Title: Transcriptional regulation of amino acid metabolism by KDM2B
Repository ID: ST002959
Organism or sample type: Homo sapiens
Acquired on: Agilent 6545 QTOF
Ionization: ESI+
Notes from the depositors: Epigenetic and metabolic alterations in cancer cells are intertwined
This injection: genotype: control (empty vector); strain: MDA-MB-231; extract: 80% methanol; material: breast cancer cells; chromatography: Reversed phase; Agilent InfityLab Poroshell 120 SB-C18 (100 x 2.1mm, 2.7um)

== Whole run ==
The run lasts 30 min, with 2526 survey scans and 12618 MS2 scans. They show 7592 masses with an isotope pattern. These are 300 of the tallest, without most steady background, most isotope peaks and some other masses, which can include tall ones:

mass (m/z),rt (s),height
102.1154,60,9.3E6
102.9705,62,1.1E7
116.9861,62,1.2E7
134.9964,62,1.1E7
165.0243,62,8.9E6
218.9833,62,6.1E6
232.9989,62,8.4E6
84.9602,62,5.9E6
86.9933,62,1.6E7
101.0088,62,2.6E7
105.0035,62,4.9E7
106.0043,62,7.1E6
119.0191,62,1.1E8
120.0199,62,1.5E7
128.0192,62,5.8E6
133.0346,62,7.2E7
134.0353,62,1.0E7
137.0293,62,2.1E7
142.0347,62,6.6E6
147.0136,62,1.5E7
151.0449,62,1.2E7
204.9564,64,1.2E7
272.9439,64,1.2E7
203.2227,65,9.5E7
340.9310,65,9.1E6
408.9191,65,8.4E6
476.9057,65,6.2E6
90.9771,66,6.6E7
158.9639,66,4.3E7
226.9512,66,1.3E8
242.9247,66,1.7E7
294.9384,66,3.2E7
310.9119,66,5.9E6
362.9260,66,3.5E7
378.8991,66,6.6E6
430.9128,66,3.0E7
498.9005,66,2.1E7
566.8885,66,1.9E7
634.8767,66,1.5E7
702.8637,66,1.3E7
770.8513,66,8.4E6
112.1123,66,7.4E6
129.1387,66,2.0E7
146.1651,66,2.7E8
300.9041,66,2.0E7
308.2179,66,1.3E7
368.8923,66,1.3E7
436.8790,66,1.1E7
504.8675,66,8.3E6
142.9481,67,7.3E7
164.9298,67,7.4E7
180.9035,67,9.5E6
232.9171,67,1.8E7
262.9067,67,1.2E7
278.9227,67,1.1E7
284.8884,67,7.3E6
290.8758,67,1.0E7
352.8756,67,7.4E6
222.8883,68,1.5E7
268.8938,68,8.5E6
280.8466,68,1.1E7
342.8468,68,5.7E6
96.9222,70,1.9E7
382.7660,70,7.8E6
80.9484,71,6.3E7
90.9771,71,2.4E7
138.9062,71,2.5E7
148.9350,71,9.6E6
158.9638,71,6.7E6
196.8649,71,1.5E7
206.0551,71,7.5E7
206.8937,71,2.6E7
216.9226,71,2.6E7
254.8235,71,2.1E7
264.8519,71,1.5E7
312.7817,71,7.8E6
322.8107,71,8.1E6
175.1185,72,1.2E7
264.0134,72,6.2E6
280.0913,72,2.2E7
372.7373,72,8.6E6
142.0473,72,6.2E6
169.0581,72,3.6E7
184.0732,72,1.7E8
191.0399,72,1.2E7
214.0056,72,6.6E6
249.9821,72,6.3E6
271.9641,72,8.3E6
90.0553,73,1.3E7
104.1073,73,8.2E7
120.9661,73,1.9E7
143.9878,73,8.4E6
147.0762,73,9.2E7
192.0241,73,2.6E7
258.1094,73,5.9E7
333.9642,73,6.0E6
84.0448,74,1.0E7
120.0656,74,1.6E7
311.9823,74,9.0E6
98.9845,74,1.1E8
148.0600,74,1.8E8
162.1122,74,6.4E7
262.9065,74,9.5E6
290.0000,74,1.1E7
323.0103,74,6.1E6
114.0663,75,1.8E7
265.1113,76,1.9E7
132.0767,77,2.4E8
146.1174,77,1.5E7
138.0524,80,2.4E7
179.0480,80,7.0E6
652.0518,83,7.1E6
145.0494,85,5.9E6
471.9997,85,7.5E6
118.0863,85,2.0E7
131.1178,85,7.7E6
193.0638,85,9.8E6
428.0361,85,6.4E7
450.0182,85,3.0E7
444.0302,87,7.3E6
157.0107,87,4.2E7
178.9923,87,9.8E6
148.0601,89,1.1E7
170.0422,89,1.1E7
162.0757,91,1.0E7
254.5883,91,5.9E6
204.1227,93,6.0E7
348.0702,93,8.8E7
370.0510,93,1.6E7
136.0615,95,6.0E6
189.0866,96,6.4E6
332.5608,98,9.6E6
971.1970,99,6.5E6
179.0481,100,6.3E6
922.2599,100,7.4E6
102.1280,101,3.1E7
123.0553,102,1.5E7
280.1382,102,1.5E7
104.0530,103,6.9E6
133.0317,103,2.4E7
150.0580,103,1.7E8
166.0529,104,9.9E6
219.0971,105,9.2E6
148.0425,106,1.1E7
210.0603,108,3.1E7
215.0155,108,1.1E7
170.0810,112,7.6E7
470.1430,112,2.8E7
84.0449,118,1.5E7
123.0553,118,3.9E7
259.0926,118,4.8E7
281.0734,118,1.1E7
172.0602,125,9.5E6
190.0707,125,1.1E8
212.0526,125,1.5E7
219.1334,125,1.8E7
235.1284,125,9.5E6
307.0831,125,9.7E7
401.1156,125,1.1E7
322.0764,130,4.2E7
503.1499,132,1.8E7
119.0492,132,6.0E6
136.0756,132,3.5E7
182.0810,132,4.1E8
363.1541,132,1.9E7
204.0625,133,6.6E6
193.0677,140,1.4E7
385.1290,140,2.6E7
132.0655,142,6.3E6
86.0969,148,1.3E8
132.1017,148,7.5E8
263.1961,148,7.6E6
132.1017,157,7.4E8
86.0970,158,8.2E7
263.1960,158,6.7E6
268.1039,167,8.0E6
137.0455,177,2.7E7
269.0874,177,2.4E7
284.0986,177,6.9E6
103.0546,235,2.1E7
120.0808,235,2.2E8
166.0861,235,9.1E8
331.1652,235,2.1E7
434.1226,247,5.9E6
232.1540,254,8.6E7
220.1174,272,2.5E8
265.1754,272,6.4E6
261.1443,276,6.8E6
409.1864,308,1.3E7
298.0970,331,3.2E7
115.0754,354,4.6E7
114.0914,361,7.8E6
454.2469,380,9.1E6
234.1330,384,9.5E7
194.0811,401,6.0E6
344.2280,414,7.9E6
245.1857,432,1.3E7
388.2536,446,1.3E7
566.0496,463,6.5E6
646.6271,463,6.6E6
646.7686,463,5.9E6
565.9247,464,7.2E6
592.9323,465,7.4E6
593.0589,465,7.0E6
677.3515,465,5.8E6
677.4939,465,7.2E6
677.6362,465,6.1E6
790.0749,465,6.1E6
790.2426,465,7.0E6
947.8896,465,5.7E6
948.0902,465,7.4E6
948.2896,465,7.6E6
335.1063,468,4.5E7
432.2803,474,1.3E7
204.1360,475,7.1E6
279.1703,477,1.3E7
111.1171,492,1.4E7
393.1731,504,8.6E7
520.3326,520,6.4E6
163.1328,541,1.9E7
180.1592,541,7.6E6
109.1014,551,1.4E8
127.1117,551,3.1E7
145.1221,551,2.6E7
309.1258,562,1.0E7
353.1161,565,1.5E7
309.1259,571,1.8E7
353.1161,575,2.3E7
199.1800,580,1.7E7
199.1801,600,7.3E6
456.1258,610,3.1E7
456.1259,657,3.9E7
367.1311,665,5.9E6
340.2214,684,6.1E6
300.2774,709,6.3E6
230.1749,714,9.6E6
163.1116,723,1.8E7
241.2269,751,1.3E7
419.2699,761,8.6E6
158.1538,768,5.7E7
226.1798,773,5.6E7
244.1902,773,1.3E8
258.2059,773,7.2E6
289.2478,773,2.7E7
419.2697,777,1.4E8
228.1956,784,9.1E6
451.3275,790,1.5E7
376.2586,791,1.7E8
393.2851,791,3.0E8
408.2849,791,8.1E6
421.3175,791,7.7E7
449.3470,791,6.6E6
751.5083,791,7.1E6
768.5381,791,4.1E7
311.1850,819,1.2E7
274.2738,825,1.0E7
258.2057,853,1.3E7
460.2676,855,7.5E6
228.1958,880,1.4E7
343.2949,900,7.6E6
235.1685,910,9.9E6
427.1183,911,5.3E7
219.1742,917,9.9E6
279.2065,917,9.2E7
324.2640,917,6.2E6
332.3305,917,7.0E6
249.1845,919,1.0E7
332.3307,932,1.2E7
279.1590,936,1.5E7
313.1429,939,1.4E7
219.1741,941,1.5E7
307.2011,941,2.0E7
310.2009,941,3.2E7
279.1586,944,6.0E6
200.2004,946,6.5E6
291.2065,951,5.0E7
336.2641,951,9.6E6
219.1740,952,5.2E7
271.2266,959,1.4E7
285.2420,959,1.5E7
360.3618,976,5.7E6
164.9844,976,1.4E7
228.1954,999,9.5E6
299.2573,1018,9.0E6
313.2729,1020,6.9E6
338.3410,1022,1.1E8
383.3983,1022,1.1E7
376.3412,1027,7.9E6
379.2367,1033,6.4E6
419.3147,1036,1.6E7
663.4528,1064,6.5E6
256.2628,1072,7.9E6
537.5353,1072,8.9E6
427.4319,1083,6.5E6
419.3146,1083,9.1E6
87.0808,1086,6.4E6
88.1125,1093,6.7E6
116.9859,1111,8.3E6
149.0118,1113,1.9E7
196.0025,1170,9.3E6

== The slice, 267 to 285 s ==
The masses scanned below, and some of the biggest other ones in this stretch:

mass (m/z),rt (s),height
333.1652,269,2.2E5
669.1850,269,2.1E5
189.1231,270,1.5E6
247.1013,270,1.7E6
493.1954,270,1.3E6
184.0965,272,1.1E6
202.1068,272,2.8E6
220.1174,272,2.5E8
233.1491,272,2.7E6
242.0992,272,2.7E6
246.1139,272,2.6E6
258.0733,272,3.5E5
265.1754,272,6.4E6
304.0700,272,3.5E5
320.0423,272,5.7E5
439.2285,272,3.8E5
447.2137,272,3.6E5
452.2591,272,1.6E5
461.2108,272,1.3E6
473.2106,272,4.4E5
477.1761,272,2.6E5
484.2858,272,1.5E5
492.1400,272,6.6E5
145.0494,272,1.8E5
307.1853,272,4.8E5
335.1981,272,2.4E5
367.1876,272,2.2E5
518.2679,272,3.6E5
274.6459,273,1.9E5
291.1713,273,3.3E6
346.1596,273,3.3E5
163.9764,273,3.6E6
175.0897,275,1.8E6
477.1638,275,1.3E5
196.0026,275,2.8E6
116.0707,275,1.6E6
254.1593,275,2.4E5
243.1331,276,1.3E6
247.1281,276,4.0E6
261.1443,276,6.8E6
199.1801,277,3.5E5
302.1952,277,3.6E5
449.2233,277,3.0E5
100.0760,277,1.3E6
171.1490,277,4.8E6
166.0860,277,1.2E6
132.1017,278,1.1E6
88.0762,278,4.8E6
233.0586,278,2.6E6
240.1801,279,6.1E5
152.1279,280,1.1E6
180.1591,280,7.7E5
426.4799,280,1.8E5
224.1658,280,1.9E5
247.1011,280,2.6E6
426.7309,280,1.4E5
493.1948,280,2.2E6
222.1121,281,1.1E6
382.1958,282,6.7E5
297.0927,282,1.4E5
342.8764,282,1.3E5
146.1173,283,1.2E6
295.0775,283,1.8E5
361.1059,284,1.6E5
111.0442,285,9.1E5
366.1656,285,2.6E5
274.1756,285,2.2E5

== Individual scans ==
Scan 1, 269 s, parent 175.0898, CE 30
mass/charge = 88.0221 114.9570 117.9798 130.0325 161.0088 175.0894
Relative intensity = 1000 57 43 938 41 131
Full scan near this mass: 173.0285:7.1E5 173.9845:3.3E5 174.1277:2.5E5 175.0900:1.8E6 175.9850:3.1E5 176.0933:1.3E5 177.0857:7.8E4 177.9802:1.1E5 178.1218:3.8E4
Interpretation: C7H15N2OS+; most likely C7H14N2OS as [M+H]+. No structure assigned. Confidence 0.89.
Structure candidates for C7H14N2OS [M+H]+, most likely first:
  N,N-dimethylmorpholine-4-carbothioamide, CN(C)C(=S)N1CCOCC1: 37%
  not listed: 63%
Peak assignments:
  88.0221 = C3H6NS+
  130.0325 = C5H8NOS+
  175.0894 = precursor

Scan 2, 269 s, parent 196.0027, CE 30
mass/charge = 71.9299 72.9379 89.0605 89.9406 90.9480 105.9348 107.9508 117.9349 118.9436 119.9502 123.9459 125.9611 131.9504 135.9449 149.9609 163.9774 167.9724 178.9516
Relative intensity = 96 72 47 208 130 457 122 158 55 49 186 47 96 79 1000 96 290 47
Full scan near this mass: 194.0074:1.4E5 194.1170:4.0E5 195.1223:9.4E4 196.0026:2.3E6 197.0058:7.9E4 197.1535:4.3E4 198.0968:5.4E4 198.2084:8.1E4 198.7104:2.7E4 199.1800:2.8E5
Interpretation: Reads as inorganic or metal-containing ion. Confidence 0.80.

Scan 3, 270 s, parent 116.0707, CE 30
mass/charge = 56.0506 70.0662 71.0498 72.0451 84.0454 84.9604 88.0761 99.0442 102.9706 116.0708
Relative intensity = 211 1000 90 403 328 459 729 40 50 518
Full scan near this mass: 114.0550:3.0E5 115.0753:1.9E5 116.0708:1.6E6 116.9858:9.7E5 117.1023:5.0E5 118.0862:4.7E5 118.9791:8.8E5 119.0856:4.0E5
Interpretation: C5H10NO2+; most likely C5H9NO2 as [M+H]+. No structure assigned. Confidence 0.77.
Peak assignments:
  56.0506 = C3H6N+
  70.0662 = C4H8N+
  71.0498 = C4H7O+
  72.0451 = C3H6NO+
  84.0454 = C4H6NO+
  88.0761 = C4H10NO+
  99.0442 = C5H7O2+
  116.0708 = precursor

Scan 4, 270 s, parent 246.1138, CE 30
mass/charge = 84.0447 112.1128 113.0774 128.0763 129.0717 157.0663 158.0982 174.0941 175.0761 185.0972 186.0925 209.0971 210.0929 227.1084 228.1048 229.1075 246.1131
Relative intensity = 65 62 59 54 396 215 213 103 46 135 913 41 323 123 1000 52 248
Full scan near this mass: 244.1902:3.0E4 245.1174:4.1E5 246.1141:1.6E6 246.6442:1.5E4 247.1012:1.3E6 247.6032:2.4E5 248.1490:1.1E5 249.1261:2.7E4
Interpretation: Losses from the precursor: H2O to 228.1048, 2 H2O to 210.0929. Small ions: 84.0447 C4H6NO+. No formula scored well. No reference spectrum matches.

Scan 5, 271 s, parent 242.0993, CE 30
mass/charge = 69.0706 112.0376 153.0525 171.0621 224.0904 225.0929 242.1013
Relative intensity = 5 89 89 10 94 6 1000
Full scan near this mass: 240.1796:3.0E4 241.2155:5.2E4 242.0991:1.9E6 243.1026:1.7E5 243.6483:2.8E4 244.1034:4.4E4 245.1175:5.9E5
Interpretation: Likely pantothenic acid, CC(C)(CO)C(O)C(=O)NCCC(=O)O (C9H17NO5, [M+Na]+). Confidence 0.85.
Structure candidates for C9H17NO5 [M+Na]+, most likely first:
  pantothenic acid, CC(C)(CO)C(O)C(=O)NCCC(=O)O: 85%
  not listed: 15%
Peak assignments:
  69.0706 = C5H9+
  112.0376 = C3H7NNaO2+
  153.0525 = C6H10NaO3+
  224.0904 = C9H15NNaO4+
  242.1013 = precursor

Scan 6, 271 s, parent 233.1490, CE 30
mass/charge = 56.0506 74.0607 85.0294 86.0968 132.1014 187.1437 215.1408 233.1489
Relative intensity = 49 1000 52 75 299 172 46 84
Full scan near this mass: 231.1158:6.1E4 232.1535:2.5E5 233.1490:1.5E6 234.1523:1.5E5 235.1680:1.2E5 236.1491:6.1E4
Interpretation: C10H21N2O4+; most likely C10H20N2O4 as [M+H]+. No structure assigned. Confidence 0.99. Likely class: Carboxylic acids and derivatives.
Peak assignments:
  56.0506 = C3H6N+
  74.0607 = C3H8NO+
  85.0294 = C4H5O2+
  86.0968 = C5H12N+
  132.1014 = C6H14NO2+
  233.1489 = precursor

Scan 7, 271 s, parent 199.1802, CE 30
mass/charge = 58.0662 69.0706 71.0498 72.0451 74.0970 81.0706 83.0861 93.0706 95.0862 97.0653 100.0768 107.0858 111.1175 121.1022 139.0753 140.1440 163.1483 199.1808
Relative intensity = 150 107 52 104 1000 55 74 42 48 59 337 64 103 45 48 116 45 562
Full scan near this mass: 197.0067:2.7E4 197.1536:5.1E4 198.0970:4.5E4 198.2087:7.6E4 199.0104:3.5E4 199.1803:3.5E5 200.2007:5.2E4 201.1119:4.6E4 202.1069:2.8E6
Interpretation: Tentative composition C11H23N2O+. Confidence 0.82.
Peak assignments:
  58.0662 = C3H8N+
  69.0706 = C5H9+
  71.0498 = C4H7O+
  72.0451 = C3H6NO+
  74.0970 = C4H12N+
  81.0706 = C6H9+
  83.0861 = C6H11+
  93.0706 = C7H9+
  95.0862 = C7H11+
  97.0653 = C6H9O+
  100.0768 = C5H10NO+
  107.0858 = C8H11+
  111.1175 = C8H15+
  121.1022 = C9H13+
  140.1440 = C9H18N+
  199.1808 = precursor

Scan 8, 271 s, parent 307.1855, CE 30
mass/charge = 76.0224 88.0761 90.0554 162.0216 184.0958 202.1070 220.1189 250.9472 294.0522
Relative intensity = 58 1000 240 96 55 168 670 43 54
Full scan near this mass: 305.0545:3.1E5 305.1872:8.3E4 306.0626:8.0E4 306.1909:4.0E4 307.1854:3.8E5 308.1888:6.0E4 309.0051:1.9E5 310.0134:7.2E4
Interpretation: Small ions: 90.0554 C3H8NO2+, 88.0761 C4H10NO+. Formula candidates: C13H27N2O6+ 0.48. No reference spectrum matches.

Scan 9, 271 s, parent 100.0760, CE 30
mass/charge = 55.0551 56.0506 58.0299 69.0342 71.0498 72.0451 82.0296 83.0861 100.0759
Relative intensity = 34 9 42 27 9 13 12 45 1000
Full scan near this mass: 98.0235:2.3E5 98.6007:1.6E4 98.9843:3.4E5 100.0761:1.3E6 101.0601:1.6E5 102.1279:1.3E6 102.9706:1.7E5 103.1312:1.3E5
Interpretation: Tentative composition C5H10NO+. Confidence 0.85.
Peak assignments:
  55.0551 = C4H7+
  56.0506 = C3H6N+
  58.0299 = C2H4NO+
  69.0342 = C4H5O+
  71.0498 = C4H7O+
  72.0451 = C3H6NO+
  100.0759 = precursor

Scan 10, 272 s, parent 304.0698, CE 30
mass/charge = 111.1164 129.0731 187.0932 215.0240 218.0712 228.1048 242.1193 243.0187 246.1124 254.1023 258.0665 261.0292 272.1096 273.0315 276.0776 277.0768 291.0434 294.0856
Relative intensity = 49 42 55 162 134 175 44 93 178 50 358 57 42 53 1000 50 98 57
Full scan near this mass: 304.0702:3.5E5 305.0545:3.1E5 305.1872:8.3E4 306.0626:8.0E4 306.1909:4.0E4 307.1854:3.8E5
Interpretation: Losses from the precursor: CO to 276.0776, CH2O2 to 258.0665, C3H2O3 to 218.0712. Formula candidates: C8H20NO7P2+ 0.08. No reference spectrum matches.

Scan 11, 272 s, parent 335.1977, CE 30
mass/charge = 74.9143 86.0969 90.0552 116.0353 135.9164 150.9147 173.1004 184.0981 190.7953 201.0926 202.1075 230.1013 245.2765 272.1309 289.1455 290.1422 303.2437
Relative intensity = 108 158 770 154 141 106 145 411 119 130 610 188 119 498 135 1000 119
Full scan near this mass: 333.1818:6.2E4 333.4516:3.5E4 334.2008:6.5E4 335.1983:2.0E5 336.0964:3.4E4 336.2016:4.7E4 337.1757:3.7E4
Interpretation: Losses from the precursor: C2H7N to 290.1422. Small ions: 90.0552 C3H8NO2+, 86.0969 C5H12N+. No formula scored well. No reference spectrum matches.

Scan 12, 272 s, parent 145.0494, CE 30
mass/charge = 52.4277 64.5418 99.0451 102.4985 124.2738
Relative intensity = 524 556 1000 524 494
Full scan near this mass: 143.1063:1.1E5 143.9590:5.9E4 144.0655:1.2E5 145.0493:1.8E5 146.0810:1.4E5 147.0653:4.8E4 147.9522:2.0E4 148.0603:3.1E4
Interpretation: Composition C6H9O4+; not identified further. A better scan would help confirm this. Much of the strong signal is not assigned to this ion.

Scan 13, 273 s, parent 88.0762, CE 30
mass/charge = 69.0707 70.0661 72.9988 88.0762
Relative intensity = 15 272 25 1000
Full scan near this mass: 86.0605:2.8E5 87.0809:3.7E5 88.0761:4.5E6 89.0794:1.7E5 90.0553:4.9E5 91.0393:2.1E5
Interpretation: Composition C4H10NO+; not identified further. Confidence 0.92.
Structure candidates, most likely first:
  Diethanolamine, OCCNCCO as [M+H-H2O]+: 28%
  1,2-dimethylaziridin-2-ol, CN1CC1(C)O as [M+H]+: 5%
  2-(1-Aziridinyl)ethanol, OCCN1CC1 as [M+H]+: 4%
  not listed: 63%
Peak assignments:
  70.0661 = C4H8N+
  88.0762 = precursor

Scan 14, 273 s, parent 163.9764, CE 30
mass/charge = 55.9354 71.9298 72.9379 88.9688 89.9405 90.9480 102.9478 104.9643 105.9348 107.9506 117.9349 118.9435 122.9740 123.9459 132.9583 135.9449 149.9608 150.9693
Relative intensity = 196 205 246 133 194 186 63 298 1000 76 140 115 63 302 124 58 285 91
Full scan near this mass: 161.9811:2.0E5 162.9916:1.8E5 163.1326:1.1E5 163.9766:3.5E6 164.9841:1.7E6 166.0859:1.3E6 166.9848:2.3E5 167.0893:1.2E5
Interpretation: Reads as inorganic or metal-containing ion. Confidence 0.80.

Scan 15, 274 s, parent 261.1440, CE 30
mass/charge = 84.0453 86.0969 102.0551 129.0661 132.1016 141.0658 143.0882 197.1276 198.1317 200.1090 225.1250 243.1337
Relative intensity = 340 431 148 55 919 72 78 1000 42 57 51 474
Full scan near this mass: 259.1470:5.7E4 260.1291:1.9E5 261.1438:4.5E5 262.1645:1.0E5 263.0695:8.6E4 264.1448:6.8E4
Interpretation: C11H21N2O5+; most likely C11H20N2O5 as [M+H]+. No structure assigned. Confidence 0.96.
Structure candidates for C11H20N2O5 [M+H]+, most likely first:
  Glu-Leu, CC(C)CC(NC(=O)C(N)CCC(=O)O)C(=O)O: 50%
  glutamylisoleucine, CCC(C)C(NC(=O)C(N)CCC(=O)O)C(=O)O: 4%
  not listed: 46%
Peak assignments:
  84.0453 = C4H6NO+
  86.0969 = C5H12N+
  102.0551 = C4H8NO2+
  129.0661 = C5H9N2O2+
  132.1016 = C6H14NO2+
  141.0658 = C6H9N2O2+
  225.1250 = C11H17N2O3+

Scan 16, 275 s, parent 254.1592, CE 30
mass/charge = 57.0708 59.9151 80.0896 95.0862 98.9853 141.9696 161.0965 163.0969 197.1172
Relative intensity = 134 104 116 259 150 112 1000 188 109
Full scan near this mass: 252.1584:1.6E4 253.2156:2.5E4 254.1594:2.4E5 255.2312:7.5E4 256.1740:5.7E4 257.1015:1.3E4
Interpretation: Losses from the precursor: C3H9NO2 to 163.0969. Small ions: 163.0969 C7H15O4+, 95.0862 C7H11+. No formula scored well. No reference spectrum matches.

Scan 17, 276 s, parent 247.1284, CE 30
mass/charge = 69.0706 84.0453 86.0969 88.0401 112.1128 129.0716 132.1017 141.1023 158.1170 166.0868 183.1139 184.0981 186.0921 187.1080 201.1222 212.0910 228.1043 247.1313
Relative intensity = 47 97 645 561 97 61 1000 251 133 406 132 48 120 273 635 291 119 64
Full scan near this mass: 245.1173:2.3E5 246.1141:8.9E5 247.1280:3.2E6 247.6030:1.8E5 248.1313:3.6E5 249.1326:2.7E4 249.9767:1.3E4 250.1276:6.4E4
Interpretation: Tentatively aspartylleucine, CC(C)CC(NC(=O)C(N)CC(=O)O)C(=O)O or a related isomer (C10H18N2O5, [M+H]+). Confidence 0.64. Likely class: Carboxylic acids and derivatives.
Peak assignments:
  69.0706 = C5H9+
  84.0453 = C4H6NO+
  86.0969 = C5H12N+
  88.0401 = C3H6NO2+
  112.1128 = C7H14N+
  132.1017 = C6H14NO2+
  141.1023 = C7H13N2O+
  166.0868 = C9H12NO2+
  183.1139 = C9H15N2O2+
  184.0981 = C9H14NO3+
  187.1080 = C8H15N2O3+
  247.1313 = precursor

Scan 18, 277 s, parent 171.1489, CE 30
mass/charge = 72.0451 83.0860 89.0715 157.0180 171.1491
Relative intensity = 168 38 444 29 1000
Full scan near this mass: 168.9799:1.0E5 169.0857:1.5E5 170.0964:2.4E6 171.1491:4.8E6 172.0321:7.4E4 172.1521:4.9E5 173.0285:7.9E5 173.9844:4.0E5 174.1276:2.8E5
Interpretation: Tentatively 3-Cyclohexyl-1,1-dimethylurea, CN(C)C(=O)NC1CCCCC1 (C9H18N2O, [M+H]+). Confidence 0.65.
Structure candidates for C9H18N2O [M+H]+, most likely first:
  3-Cyclohexyl-1,1-dimethylurea, CN(C)C(=O)NC1CCCCC1: 65%
  not listed: 35%
Peak assignments:
  72.0451 = C3H6NO+
  83.0860 = C6H11+
  89.0715 = C3H9N2O+
  171.1491 = precursor

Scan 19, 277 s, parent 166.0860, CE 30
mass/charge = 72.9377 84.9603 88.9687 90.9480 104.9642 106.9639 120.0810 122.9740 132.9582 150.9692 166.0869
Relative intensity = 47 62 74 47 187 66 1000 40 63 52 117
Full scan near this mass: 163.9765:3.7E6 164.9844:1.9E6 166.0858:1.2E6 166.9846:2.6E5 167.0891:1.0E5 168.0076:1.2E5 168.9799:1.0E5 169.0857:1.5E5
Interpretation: Likely Phenylalanine, NC(Cc1ccccc1)C(=O)O (C9H11NO2, [M+H]+). Confidence 0.88. Likely class: Carboxylic acids and derivatives.
Structure candidates for C9H11NO2 [M+H]+, most likely first:
  Phenylalanine, NC(Cc1ccccc1)C(=O)O: 88%
  not listed: 12%
Peak assignments:
  120.0810 = C8H10N+ phenylalanine immonium
  166.0869 = precursor

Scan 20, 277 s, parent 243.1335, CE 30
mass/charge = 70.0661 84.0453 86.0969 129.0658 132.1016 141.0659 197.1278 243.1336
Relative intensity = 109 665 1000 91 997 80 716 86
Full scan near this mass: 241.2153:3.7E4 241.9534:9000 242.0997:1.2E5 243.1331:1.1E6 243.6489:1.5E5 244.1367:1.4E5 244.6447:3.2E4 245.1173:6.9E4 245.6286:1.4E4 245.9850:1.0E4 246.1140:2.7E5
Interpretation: Comes out with scan 15, and the two masses fit one molecule, C11H20N2O5, as [M+H]+ there and [M+H-H2O]+ here. The ion is then C11H19N2O4+.
Structure candidates for C11H18N2O4 [M+H]+, most likely first:
  3-(5-butan-2-yl-3,6-dioxopiperazin-2-yl)propanoic acid, CCC(C)C1NC(=O)C(CCC(=O)O)NC1=O: 4%
  PyroglutamylIsoleucine, CCC(C)C(NC(=O)C1CCC(=O)N1)C(=O)O: 4%
  Pyroglutamylleucine, CC(C)CC(NC(=O)C1CCC(=O)N1)C(=O)O: 4%
  not listed: 88%
Peak assignments:
  70.0661 = C4H8N+
  84.0453 = C4H6NO+
  86.0969 = C5H12N+
  129.0658 = C5H9N2O2+
  132.1016 = C6H14NO2+
  141.0659 = C6H9N2O2+
  243.1336 = precursor

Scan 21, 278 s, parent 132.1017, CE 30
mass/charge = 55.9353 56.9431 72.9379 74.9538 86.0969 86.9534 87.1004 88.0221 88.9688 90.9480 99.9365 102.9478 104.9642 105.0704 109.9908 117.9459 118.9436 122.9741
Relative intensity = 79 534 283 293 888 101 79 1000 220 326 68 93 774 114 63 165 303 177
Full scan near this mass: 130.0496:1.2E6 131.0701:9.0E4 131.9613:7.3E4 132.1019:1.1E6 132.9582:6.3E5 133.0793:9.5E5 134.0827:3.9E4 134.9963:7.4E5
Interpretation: Composition C6H14NO2+; not identified further. Much of the strong signal is not assigned to this ion.

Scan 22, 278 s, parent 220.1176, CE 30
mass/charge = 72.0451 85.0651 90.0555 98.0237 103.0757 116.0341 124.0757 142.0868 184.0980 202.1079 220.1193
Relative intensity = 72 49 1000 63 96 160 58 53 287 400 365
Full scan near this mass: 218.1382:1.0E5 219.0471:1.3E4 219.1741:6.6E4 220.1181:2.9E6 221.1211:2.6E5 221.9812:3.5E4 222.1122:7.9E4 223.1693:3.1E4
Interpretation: Comes out with scan 5, and the two masses fit one molecule, C9H17NO5, as [M+Na]+ there and [M+H]+ here. Neutral formula C9H17NO5 ([M+H]+); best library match pantothenic acid, SMILES CC(C)(CO)C(O)C(=O)NCCC(=O)O.
Peak assignments:
  72.0451 = C3H6NO+
  85.0651 = C5H9O+
  90.0555 = C3H8NO2+
  98.0237 = C4H4NO2+
  103.0757 = C5H11O2+ (piece *C(O)C(C)(C)CO)
  116.0341 = C4H6NO3+ (piece *C(=O)NCCC(=O)O)
  124.0757 = C7H10NO+
  142.0868 = C7H12NO2+
  184.0980 = C9H14NO3+
  202.1079 = C9H16NO4+
  220.1193 = precursor

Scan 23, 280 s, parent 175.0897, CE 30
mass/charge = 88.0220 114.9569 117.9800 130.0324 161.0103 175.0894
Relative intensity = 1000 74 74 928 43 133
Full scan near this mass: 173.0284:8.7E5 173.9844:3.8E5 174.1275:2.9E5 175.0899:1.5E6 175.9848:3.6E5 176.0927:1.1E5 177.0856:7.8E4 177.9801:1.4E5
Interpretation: C7H15N2OS+; most likely C7H14N2OS as [M+H]+. No structure assigned. Confidence 0.89.
Structure candidates for C7H14N2OS [M+H]+, most likely first:
  N,N-dimethylmorpholine-4-carbothioamide, CN(C)C(=S)N1CCOCC1: 37%
  not listed: 63%
Peak assignments:
  88.0220 = C3H6NS+
  130.0324 = C5H8NOS+
  175.0894 = precursor

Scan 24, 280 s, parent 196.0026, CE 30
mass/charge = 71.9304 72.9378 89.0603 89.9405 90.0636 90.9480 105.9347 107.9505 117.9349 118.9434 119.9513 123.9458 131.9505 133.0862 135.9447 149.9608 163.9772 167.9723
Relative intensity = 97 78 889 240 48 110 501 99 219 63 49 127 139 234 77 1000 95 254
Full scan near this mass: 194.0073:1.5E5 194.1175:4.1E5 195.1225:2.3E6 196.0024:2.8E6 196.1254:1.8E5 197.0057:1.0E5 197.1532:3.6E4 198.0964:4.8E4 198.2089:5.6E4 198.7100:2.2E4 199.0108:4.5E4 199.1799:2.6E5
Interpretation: Reads as inorganic or metal-containing ion. Confidence 0.80.

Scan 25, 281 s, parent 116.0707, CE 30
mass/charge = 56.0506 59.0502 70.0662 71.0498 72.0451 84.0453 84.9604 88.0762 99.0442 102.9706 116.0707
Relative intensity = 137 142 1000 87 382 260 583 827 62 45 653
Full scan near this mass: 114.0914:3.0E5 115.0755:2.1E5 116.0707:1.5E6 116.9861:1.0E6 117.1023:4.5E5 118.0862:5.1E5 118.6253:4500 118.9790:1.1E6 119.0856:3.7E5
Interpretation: Tentative composition C5H10NO2+. Possibly formed in the source. Confidence 0.73.
Peak assignments:
  56.0506 = C3H6N+
  59.0502 = C3H7O+
  70.0662 = C4H8N+
  71.0498 = C4H7O+
  72.0451 = C3H6NO+
  84.0453 = C4H6NO+
  88.0762 = C4H10NO+
  99.0442 = C5H7O2+
  116.0707 = precursor

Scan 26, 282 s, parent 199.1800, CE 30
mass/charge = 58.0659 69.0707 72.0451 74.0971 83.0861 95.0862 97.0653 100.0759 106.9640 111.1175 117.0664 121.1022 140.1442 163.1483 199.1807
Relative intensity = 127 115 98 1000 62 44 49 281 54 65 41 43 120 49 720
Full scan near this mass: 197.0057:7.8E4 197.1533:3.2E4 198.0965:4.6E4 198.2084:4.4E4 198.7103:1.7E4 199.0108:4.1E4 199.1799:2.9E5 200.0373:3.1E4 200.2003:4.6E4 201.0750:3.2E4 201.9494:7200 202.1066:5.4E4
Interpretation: Tentative composition C11H23N2O+. Confidence 0.82.
Peak assignments:
  58.0659 = C3H8N+
  69.0707 = C5H9+
  72.0451 = C3H6NO+
  74.0971 = C4H12N+
  83.0861 = C6H11+
  95.0862 = C7H11+
  97.0653 = C6H9O+
  100.0759 = C5H10NO+
  111.1175 = C8H15+
  121.1022 = C9H13+
  140.1442 = C9H18N+
  199.1807 = precursor

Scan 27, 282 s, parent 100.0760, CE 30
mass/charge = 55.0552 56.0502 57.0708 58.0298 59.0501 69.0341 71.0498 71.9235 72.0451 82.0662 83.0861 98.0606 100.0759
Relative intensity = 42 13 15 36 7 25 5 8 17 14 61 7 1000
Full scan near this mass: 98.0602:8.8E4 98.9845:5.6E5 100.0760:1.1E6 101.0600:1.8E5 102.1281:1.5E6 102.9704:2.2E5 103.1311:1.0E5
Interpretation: Tentative composition C5H10NO+. Confidence 0.85.
Peak assignments:
  55.0552 = C4H7+
  56.0502 = C3H6N+
  57.0708 = C4H9+
  58.0298 = C2H4NO+
  59.0501 = C3H7O+
  69.0341 = C4H5O+
  71.0498 = C4H7O+
  72.0451 = C3H6NO+
  82.0662 = C5H8N+
  100.0759 = precursor

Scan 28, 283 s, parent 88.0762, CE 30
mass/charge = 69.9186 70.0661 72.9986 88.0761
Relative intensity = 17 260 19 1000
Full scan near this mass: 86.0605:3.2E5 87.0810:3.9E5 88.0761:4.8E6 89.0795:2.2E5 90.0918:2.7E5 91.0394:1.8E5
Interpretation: Composition C4H10NO+; not identified further. Confidence 0.92.
Structure candidates, most likely first:
  Diethanolamine, OCCNCCO as [M+H-H2O]+: 28%
  1,2-dimethylaziridin-2-ol, CN1CC1(C)O as [M+H]+: 5%
  2-(1-Aziridinyl)ethanol, OCCN1CC1 as [M+H]+: 4%
  not listed: 63%
Peak assignments:
  70.0661 = C4H8N+
  88.0761 = precursor

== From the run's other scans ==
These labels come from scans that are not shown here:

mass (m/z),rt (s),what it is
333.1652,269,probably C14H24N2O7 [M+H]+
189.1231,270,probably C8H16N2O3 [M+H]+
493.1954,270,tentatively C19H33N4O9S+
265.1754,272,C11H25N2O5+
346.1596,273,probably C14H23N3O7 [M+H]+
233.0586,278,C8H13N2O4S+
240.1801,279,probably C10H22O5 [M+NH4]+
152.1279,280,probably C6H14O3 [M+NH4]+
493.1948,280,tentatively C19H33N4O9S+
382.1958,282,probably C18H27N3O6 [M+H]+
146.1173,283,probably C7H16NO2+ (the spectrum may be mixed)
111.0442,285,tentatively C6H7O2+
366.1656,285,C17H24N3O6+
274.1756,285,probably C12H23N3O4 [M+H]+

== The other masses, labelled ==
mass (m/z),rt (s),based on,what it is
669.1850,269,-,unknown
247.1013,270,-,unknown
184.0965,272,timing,probably [M+H-2H2O]+ of the molecule that gives 220.1174 (putatively pantothenic acid)
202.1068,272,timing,probably [M+H-H2O]+ of the molecule that gives 220.1174 (putatively pantothenic acid)
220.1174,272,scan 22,"putatively pantothenic acid, C9H17NO5 [M+H]+"
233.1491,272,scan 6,probably C10H20N2O4 [M+H]+
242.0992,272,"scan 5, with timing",probably [M+Na]+ of the molecule that gives 220.1174 (putatively pantothenic acid)
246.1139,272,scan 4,unknown
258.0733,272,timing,probably [M+K]+ of the molecule that gives 220.1174 (putatively pantothenic acid)
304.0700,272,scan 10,unknown
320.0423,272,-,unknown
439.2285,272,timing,probably [2M+H]+ of the molecule that gives 220.1174 (putatively pantothenic acid)
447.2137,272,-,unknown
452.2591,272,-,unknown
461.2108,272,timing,probably [2M+Na]+ of the molecule that gives 220.1174 (putatively pantothenic acid)
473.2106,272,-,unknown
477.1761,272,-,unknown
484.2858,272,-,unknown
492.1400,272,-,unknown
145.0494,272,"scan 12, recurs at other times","probably C6H9O4+ (the spectrum may be mixed) (perhaps background, or a peak's tail)"
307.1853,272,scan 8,unknown
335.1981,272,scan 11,unknown
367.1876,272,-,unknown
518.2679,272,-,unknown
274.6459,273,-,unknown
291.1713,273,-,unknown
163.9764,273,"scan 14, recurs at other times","probably an inorganic or metal-containing ion (perhaps background, or a peak's tail)"
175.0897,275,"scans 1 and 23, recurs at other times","probably C7H14N2OS [M+H]+ (perhaps background, or a peak's tail)"
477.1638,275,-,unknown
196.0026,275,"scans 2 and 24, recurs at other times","probably an inorganic or metal-containing ion (perhaps background, or a peak's tail)"
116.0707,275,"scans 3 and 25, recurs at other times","probably C5H9NO2 [M+H]+ (perhaps background, or a peak's tail)"
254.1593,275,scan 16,unknown
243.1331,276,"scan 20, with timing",probably [M+H-H2O]+ of the molecule that gives 261.1443 (C11H20N2O5)
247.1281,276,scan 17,"tentatively aspartylleucine or an isomer, C10H18N2O5 [M+H]+"
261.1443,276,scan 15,probably C11H20N2O5 [M+H]+
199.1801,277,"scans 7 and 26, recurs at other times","tentatively C11H23N2O+ (perhaps background, or a peak's tail)"
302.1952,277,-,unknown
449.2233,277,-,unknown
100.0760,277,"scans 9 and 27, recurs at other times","tentatively C5H10NO+ (perhaps background, or a peak's tail)"
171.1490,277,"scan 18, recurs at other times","tentatively 3-Cyclohexyl-1,1-dimethylurea, C9H18N2O [M+H]+ (perhaps background, or a peak's tail)"
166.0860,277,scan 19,"likely Phenylalanine, C9H11NO2 [M+H]+"
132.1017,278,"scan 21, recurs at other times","probably C6H14NO2+ (the spectrum may be mixed) (perhaps background, or a peak's tail)"
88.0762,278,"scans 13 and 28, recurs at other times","C4H10NO+ (perhaps background, or a peak's tail)"
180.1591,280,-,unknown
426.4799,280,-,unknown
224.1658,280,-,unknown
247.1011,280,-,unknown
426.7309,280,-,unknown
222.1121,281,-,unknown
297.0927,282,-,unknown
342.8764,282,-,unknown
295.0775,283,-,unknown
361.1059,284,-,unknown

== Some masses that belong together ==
- At 272 s, 7 masses probably come from one molecule, putatively pantothenic acid (C9H17NO5): 220.1174 [M+H]+, 242.0992 [M+Na]+, 258.0733 [M+K]+, 202.1068 [M+H-H2O]+, 184.0965 [M+H-2H2O]+, 439.2285 [2M+H]+ and 461.2108 [2M+Na]+.
- At 276 s, 2 masses probably come from one molecule, C11H20N2O5: 261.1443 [M+H]+ and 243.1331 [M+H-H2O]+.